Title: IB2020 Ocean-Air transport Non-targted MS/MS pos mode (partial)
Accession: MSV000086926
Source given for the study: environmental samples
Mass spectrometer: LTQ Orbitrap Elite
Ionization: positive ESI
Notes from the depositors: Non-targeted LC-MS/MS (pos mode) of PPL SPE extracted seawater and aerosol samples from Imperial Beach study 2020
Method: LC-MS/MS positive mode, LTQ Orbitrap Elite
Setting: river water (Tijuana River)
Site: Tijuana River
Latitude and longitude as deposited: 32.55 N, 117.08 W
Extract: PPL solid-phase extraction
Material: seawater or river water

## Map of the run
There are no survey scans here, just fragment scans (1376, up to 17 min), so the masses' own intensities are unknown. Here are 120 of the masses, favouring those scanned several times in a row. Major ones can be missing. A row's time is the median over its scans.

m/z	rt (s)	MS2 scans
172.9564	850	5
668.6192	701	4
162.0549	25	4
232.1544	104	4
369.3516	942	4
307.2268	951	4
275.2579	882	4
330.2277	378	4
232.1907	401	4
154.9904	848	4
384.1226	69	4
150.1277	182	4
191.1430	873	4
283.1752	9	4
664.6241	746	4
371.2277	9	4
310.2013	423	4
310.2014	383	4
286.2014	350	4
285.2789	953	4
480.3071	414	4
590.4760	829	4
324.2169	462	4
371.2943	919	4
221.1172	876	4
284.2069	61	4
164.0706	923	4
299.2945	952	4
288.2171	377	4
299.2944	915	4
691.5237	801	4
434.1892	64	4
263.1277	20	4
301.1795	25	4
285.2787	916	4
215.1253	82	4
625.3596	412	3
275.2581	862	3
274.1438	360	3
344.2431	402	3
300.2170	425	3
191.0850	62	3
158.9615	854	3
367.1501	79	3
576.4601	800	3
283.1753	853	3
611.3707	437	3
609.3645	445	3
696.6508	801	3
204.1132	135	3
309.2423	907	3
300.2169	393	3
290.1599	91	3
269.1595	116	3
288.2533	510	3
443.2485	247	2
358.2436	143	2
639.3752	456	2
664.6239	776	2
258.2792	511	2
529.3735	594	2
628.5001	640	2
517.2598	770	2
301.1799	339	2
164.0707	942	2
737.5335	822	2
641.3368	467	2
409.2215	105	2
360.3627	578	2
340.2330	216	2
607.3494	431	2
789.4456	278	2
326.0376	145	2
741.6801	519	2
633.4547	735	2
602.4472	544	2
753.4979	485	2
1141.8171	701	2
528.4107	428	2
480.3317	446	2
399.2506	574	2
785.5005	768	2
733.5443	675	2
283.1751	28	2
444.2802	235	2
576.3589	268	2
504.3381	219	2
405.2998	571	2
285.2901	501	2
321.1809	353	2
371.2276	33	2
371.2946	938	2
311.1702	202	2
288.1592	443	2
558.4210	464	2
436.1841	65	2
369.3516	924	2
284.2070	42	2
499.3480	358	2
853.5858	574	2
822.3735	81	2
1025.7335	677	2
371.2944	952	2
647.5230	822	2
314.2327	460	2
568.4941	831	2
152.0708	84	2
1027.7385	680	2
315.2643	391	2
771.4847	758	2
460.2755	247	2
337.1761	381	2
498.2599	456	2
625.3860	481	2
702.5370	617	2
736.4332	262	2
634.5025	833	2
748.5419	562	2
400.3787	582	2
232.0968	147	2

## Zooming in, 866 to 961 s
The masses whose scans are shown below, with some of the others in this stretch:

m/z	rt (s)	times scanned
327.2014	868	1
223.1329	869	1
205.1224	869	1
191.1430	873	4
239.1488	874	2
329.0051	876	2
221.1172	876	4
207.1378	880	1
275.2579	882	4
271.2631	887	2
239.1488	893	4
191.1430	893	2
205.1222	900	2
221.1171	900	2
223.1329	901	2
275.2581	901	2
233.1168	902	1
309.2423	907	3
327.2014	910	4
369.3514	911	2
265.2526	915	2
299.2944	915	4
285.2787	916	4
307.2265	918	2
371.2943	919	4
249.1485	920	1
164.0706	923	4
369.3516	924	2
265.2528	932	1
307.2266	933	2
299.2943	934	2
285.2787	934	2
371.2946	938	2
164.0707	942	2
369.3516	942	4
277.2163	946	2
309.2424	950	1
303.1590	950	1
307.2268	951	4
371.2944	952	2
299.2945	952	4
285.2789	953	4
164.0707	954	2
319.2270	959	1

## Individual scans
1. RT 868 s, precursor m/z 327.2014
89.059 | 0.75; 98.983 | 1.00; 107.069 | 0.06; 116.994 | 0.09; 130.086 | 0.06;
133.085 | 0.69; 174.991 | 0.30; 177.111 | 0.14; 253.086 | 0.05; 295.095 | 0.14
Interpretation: The ion is C14H31O8+. Confidence 1.00. Class: Organooxygen compounds.
Fragment ions: m/z 89.059 C4H9O2+ | m/z 107.069 C4H11O3+ | m/z 133.085 C6H13O3+ | m/z 177.111 C8H17O4+

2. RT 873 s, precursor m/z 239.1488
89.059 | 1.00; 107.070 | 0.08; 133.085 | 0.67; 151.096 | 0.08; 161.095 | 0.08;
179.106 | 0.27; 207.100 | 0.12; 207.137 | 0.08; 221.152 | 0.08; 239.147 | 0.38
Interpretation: [M+H]+ of C10H22O6; a weak lead is pentaethylene glycol, OCCOCCOCCOCCOCCO or something close to it. This scan alone may not settle the call. Confidence 0.54.
Candidates for C10H22O6 [M+H]+, with the chance of each: pentaethylene glycol, OCCOCCOCCOCCOCCO (38%) | not listed (62%)
Fragment ions: m/z 89.059 C4H9O2+ | m/z 107.070 C4H11O3+ | m/z 133.085 C6H13O3+ | m/z 151.096 C6H15O4+ loss of C4H8O2 | m/z 239.147 C10H23O6+ precursor

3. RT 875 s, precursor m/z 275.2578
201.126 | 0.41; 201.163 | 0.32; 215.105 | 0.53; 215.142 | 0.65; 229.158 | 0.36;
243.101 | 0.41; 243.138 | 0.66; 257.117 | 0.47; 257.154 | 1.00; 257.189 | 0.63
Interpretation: Tentative composition C16H35O3+. This spectrum alone may not be enough to confirm it.

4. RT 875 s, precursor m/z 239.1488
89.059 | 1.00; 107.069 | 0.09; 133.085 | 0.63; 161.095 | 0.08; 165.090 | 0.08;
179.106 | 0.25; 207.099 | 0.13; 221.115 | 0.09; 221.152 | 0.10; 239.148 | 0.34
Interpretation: C10H23O6+; most likely C10H22O6 as [M+H]+. No structure assigned. This scan alone may not settle the call. Confidence 0.89.
Candidates for C10H22O6 [M+H]+, with the chance of each: pentaethylene glycol, OCCOCCOCCOCCOCCO (28%) | not listed (72%)
Fragment ions: m/z 89.059 C4H9O2+ | m/z 107.069 C4H11O3+ | m/z 133.085 C6H13O3+ | m/z 239.148 C10H23O6+ precursor

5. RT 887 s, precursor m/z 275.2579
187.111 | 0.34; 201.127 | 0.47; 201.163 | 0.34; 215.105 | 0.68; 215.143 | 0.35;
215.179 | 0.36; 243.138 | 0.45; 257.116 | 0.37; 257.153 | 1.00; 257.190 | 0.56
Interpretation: Tentative composition C16H35O3+. This spectrum alone may not be enough to confirm it.

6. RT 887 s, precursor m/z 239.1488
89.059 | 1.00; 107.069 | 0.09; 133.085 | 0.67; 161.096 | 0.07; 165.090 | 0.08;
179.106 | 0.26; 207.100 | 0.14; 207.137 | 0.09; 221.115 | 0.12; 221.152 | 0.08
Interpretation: [M+H]+ of C10H22O6; a weak lead is pentaethylene glycol, OCCOCCOCCOCCOCCO or something close to it. This scan alone may not settle the call. Confidence 0.60.
Candidates for C10H22O6 [M+H]+, with the chance of each: pentaethylene glycol, OCCOCCOCCOCCOCCO (38%) | not listed (62%)
Fragment ions: m/z 89.059 C4H9O2+ | m/z 107.069 C4H11O3+ | m/z 133.085 C6H13O3+

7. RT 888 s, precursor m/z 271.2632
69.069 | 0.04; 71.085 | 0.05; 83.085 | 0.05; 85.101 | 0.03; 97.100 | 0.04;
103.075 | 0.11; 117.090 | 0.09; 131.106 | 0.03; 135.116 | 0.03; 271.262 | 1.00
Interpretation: C17H35O2+; most likely C17H34O2 as [M+H]+. No structure assigned. Confidence 0.97.
Candidates for C17H34O2 [M+H]+, with the chance of each: Methyl hexadecanoate, CCCCCCCCCCCCCCCC(=O)OC (13%) | not listed (87%)
Fragment ions: m/z 69.069 C5H9+ | m/z 71.085 C5H11+ | m/z 83.085 C6H11+ | m/z 85.101 C6H13+ | m/z 97.100 C7H13+ | m/z 103.075 C5H11O2+ | m/z 117.090 C6H13O2+ | m/z 131.106 C7H15O2+ | m/z 135.116 C10H15+ | m/z 271.262 C17H35O2+ precursor

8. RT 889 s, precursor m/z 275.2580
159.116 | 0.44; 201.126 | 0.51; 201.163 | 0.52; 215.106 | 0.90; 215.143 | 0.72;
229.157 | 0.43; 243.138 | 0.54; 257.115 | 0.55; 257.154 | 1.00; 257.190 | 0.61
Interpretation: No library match. No formula scored well.

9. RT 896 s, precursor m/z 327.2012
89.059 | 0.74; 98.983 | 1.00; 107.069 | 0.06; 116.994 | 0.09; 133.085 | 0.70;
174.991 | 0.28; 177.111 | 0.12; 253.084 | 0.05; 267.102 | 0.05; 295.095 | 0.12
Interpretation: The ion is C14H31O8+. Confidence 1.00. Class: Organooxygen compounds.
Fragment ions: m/z 89.059 C4H9O2+ | m/z 107.069 C4H11O3+ | m/z 133.085 C6H13O3+ | m/z 177.111 C8H17O4+

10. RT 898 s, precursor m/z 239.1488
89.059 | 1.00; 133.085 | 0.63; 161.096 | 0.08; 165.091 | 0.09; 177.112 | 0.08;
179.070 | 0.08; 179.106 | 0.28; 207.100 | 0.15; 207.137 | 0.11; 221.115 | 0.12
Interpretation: [M+H]+ of C10H22O6; a weak lead is pentaethylene glycol, OCCOCCOCCOCCOCCO or something close to it. This scan alone may not settle the call. Confidence 0.58.
Candidates for C10H22O6 [M+H]+, with the chance of each: pentaethylene glycol, OCCOCCOCCOCCOCCO (38%) | not listed (62%)
Fragment ions: m/z 89.059 C4H9O2+ | m/z 133.085 C6H13O3+ | m/z 177.112 C8H17O4+ loss of C2H6O2

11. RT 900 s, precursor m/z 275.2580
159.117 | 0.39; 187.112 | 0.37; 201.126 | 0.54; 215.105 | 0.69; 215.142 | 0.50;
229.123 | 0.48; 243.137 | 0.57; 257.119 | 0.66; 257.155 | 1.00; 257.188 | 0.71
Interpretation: Tentative composition C16H35O3+. This spectrum alone may not be enough to confirm it.

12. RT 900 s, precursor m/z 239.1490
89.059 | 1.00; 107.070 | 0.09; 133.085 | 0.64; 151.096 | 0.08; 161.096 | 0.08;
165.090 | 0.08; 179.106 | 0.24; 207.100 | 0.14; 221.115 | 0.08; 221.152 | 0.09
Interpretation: [M+H]+ of C10H22O6; a weak lead is pentaethylene glycol, OCCOCCOCCOCCOCCO or something close to it. This scan alone may not settle the call. Confidence 0.54.
Candidates for C10H22O6 [M+H]+, with the chance of each: pentaethylene glycol, OCCOCCOCCOCCOCCO (35%) | not listed (65%)
Fragment ions: m/z 89.059 C4H9O2+ | m/z 107.070 C4H11O3+ | m/z 133.085 C6H13O3+ | m/z 151.096 C6H15O4+ loss of C4H8O2

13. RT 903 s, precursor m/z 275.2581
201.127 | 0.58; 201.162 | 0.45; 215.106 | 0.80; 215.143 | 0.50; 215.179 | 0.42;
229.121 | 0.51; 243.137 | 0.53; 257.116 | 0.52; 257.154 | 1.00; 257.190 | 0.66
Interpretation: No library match. No formula scored well.

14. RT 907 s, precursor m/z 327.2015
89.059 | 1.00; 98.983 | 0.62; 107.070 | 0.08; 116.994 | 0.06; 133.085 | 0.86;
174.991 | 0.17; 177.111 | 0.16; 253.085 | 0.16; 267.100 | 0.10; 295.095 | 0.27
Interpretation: [M+H]+ of C14H30O8; probably heptaethylene glycol, OCCOCCOCCOCCOCCOCCOCCO or a near isomer. Confidence 0.80.
Candidates for C14H30O8 [M+H]+, with the chance of each: heptaethylene glycol, OCCOCCOCCOCCOCCOCCOCCO (47%) | not listed (53%)
Fragment ions: m/z 89.059 C4H9O2+ | m/z 107.070 C4H11O3+ | m/z 133.085 C6H13O3+ | m/z 177.111 C8H17O4+

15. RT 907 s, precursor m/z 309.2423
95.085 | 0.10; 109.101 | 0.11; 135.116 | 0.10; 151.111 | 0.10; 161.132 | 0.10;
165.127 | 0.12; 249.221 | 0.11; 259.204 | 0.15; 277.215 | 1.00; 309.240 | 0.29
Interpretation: C19H33O3+; most likely C19H32O3 as [M+H]+. No structure assigned. Confidence 0.78.
Fragment ions: m/z 95.085 C7H11+ | m/z 109.101 C8H13+ | m/z 135.116 C10H15+ | m/z 151.111 C10H15O+ | m/z 161.132 C12H17+ | m/z 165.127 C11H17O+ | m/z 249.221 C17H29O+ loss of C2H4O2 | m/z 259.204 C18H27O+ | m/z 277.215 C18H29O2+ loss of CH4O | m/z 309.240 C19H33O3+ precursor

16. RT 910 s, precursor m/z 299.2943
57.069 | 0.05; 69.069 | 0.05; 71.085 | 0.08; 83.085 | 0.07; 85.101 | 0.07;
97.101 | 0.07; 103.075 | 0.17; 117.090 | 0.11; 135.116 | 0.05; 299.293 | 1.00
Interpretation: [M+H]+ of C19H38O2; a weak lead is Methyl stearate, CCCCCCCCCCCCCCCCCC(=O)OC or something close to it. Confidence 0.51.
Candidates for C19H38O2 [M+H]+, with the chance of each: Methyl stearate, CCCCCCCCCCCCCCCCCC(=O)OC (42%) | not listed (58%)
Fragment ions: m/z 57.069 C4H9+ | m/z 69.069 C5H9+ | m/z 71.085 C5H11+ | m/z 83.085 C6H11+ | m/z 85.101 C6H13+ | m/z 97.101 C7H13+ | m/z 103.075 C5H11O2+ | m/z 117.090 C6H13O2+ | m/z 135.116 C10H15+ | m/z 299.293 C19H39O2+ precursor

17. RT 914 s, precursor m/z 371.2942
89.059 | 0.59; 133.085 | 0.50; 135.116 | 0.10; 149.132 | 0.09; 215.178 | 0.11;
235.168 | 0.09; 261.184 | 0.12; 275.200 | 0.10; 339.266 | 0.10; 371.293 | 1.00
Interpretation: [M+H-2H2O]+ of C25H42O4; probably Methyl Deoxycholate, COC(=O)CCC(C)C1CCC2C3CCC4CC(O)CCC4(C)C3CC(O)C12C or a near isomer. Confidence 0.74.
Candidates for C25H42O4 [M+H-2H2O]+, with the chance of each: Methyl Deoxycholate, COC(=O)CCC(C)C1CCC2C3CCC4CC(O)CCC4(C)C3CC(O)C12C (13%) | COC(=O)CCC(C)C1CCC2C3C(O)CC4CC(O)CCC4(C)C3CCC12C (4%) | not listed (83%)
Fragment ions: m/z 135.116 C10H15+ | m/z 149.132 C11H17+ | m/z 215.178 C16H23+ | m/z 235.168 C15H23O2+ | m/z 261.184 C17H25O2+ | m/z 275.200 C18H27O2+ loss of C7H12 | m/z 339.266 C24H35O+ loss of CH4O | m/z 371.293 C25H39O2+ precursor

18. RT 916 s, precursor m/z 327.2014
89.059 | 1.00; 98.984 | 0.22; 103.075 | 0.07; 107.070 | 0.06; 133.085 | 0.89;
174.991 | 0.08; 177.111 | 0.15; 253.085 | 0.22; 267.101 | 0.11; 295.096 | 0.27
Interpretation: [M+H]+ of C14H30O8; probably heptaethylene glycol, OCCOCCOCCOCCOCCOCCOCCO or a near isomer. Confidence 0.80.
Candidates for C14H30O8 [M+H]+, with the chance of each: heptaethylene glycol, OCCOCCOCCOCCOCCOCCOCCO (47%) | not listed (53%)
Fragment ions: m/z 89.059 C4H9O2+ | m/z 103.075 C5H11O2+ | m/z 107.070 C4H11O3+ | m/z 133.085 C6H13O3+ | m/z 177.111 C8H17O4+

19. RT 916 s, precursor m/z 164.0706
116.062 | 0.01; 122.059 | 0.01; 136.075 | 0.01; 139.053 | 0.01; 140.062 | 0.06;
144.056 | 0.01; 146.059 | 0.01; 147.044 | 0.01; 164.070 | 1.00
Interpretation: Tentative composition C9H10NO2+.

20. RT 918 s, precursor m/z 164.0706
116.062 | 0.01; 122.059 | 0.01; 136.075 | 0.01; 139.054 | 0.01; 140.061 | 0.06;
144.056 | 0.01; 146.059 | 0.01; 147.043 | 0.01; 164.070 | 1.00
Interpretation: Tentative composition C9H10NO2+.

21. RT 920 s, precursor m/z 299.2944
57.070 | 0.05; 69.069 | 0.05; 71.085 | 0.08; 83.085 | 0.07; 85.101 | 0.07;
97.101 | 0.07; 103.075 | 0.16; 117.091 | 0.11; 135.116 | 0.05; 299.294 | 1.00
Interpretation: [M+H]+ of C19H38O2; a weak lead is Methyl stearate, CCCCCCCCCCCCCCCCCC(=O)OC or something close to it. Confidence 0.51.
Candidates for C19H38O2 [M+H]+, with the chance of each: Methyl stearate, CCCCCCCCCCCCCCCCCC(=O)OC (42%) | not listed (58%)
Fragment ions: m/z 57.070 C4H9+ | m/z 69.069 C5H9+ | m/z 71.085 C5H11+ | m/z 83.085 C6H11+ | m/z 85.101 C6H13+ | m/z 97.101 C7H13+ | m/z 103.075 C5H11O2+ | m/z 117.091 C6H13O2+ | m/z 135.116 C10H15+ | m/z 299.294 C19H39O2+ precursor

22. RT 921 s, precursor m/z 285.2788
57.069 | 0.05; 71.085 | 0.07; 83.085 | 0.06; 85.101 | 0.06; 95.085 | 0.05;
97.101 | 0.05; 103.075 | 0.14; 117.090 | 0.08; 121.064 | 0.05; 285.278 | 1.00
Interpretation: Probably FA 17:0 methyl ester, C18H36O2, as [M+H]+. Confidence 0.73.
Fragment ions: m/z 57.069 C4H9+ | m/z 71.085 C5H11+ | m/z 83.085 C6H11+ | m/z 85.101 C6H13+ | m/z 95.085 C7H11+ | m/z 97.101 C7H13+ | m/z 103.075 C5H11O2+ | m/z 117.090 C6H13O2+ | m/z 285.278 C18H37O2+ precursor

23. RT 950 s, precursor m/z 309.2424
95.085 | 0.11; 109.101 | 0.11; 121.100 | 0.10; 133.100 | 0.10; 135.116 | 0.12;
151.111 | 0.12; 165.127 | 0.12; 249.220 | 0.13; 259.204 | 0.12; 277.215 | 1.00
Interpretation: A weak lead: FA 18:3;O methyl ester, C19H32O3, [M+H]+. Confidence 0.50.
Fragment ions: m/z 95.085 C7H11+ | m/z 109.101 C8H13+ | m/z 121.100 C9H13+ | m/z 133.100 C10H13+ | m/z 135.116 C10H15+ | m/z 151.111 C10H15O+ | m/z 165.127 C11H17O+ | m/z 249.220 C17H29O+ loss of C2H4O2 | m/z 259.204 C18H27O+ | m/z 277.215 C18H29O2+ loss of CH4O

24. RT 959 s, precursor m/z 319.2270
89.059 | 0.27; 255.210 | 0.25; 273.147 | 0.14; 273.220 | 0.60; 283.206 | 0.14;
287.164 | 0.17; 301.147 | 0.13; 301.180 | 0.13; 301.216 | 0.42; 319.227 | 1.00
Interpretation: C20H31O3+; most likely C20H30O3 as [M+H]+. No structure assigned. Confidence 0.86.
Candidates for C20H30O3 [M+H]+, with the chance of each: Steviol, C=C1CC23CCC4C(C)(C(=O)O)CCCC4(C)C2CCC1(O)C3 (19%) | Isosteviol, CC12CCC3C(CCC4C(C)(C(=O)O)CCCC34C)(CC1=O)C2 (19%) | Pterokaurene L3, C=C1CC23CCC4C(C)(C(=O)O)CCCC4(C)C2(O)CCC1C3 (3%) | not listed (59%)
Fragment ions: m/z 255.210 C19H27+ loss of CH2O2 + H2O | m/z 273.220 C19H29O+ loss of CH2O2 | m/z 319.227 C20H31O3+ precursor

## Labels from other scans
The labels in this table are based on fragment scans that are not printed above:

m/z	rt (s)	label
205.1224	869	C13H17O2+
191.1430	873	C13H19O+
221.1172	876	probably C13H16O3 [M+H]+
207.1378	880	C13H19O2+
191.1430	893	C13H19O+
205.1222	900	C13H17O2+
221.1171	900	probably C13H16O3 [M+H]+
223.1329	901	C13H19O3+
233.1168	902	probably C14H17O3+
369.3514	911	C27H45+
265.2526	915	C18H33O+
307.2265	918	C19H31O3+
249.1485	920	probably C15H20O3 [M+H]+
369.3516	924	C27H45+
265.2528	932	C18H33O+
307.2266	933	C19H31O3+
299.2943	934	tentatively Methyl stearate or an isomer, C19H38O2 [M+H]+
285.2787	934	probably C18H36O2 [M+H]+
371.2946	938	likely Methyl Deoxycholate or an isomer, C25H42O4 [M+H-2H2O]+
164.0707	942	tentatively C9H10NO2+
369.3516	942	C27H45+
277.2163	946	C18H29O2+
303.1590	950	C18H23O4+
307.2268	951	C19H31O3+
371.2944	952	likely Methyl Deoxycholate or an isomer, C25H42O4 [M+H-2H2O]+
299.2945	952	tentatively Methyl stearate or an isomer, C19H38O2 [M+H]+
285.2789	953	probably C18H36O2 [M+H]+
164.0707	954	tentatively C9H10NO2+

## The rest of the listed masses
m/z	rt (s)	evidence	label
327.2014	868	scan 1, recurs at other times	C14H31O8+ (perhaps background, or a peak's tail)
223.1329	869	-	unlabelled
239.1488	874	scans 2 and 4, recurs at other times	tentatively pentaethylene glycol or an isomer, C10H22O6 [M+H]+, usually a lab contaminant (perhaps background, or a peak's tail)
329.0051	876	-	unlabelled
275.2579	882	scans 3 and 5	tentatively C16H35O3+
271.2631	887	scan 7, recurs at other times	probably C17H34O2 [M+H]+ (perhaps background, or a peak's tail)
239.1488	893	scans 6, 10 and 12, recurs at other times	tentatively pentaethylene glycol or an isomer, C10H22O6 [M+H]+, usually a lab contaminant (perhaps background, or a peak's tail)
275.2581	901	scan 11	tentatively C16H35O3+
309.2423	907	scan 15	probably C19H32O3 [M+H]+
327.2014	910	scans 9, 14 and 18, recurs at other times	likely heptaethylene glycol or an isomer, C14H30O8 [M+H]+, usually a lab contaminant (perhaps background, or a peak's tail)
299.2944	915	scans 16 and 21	tentatively Methyl stearate or an isomer, C19H38O2 [M+H]+
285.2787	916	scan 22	likely FA 17:0 methyl ester, C18H36O2 [M+H]+
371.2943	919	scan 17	likely Methyl Deoxycholate or an isomer, C25H42O4 [M+H-2H2O]+
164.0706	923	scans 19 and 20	tentatively C9H10NO2+
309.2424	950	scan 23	tentatively FA 18:3;O methyl ester, C19H32O3 [M+H]+
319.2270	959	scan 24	probably C20H30O3 [M+H]+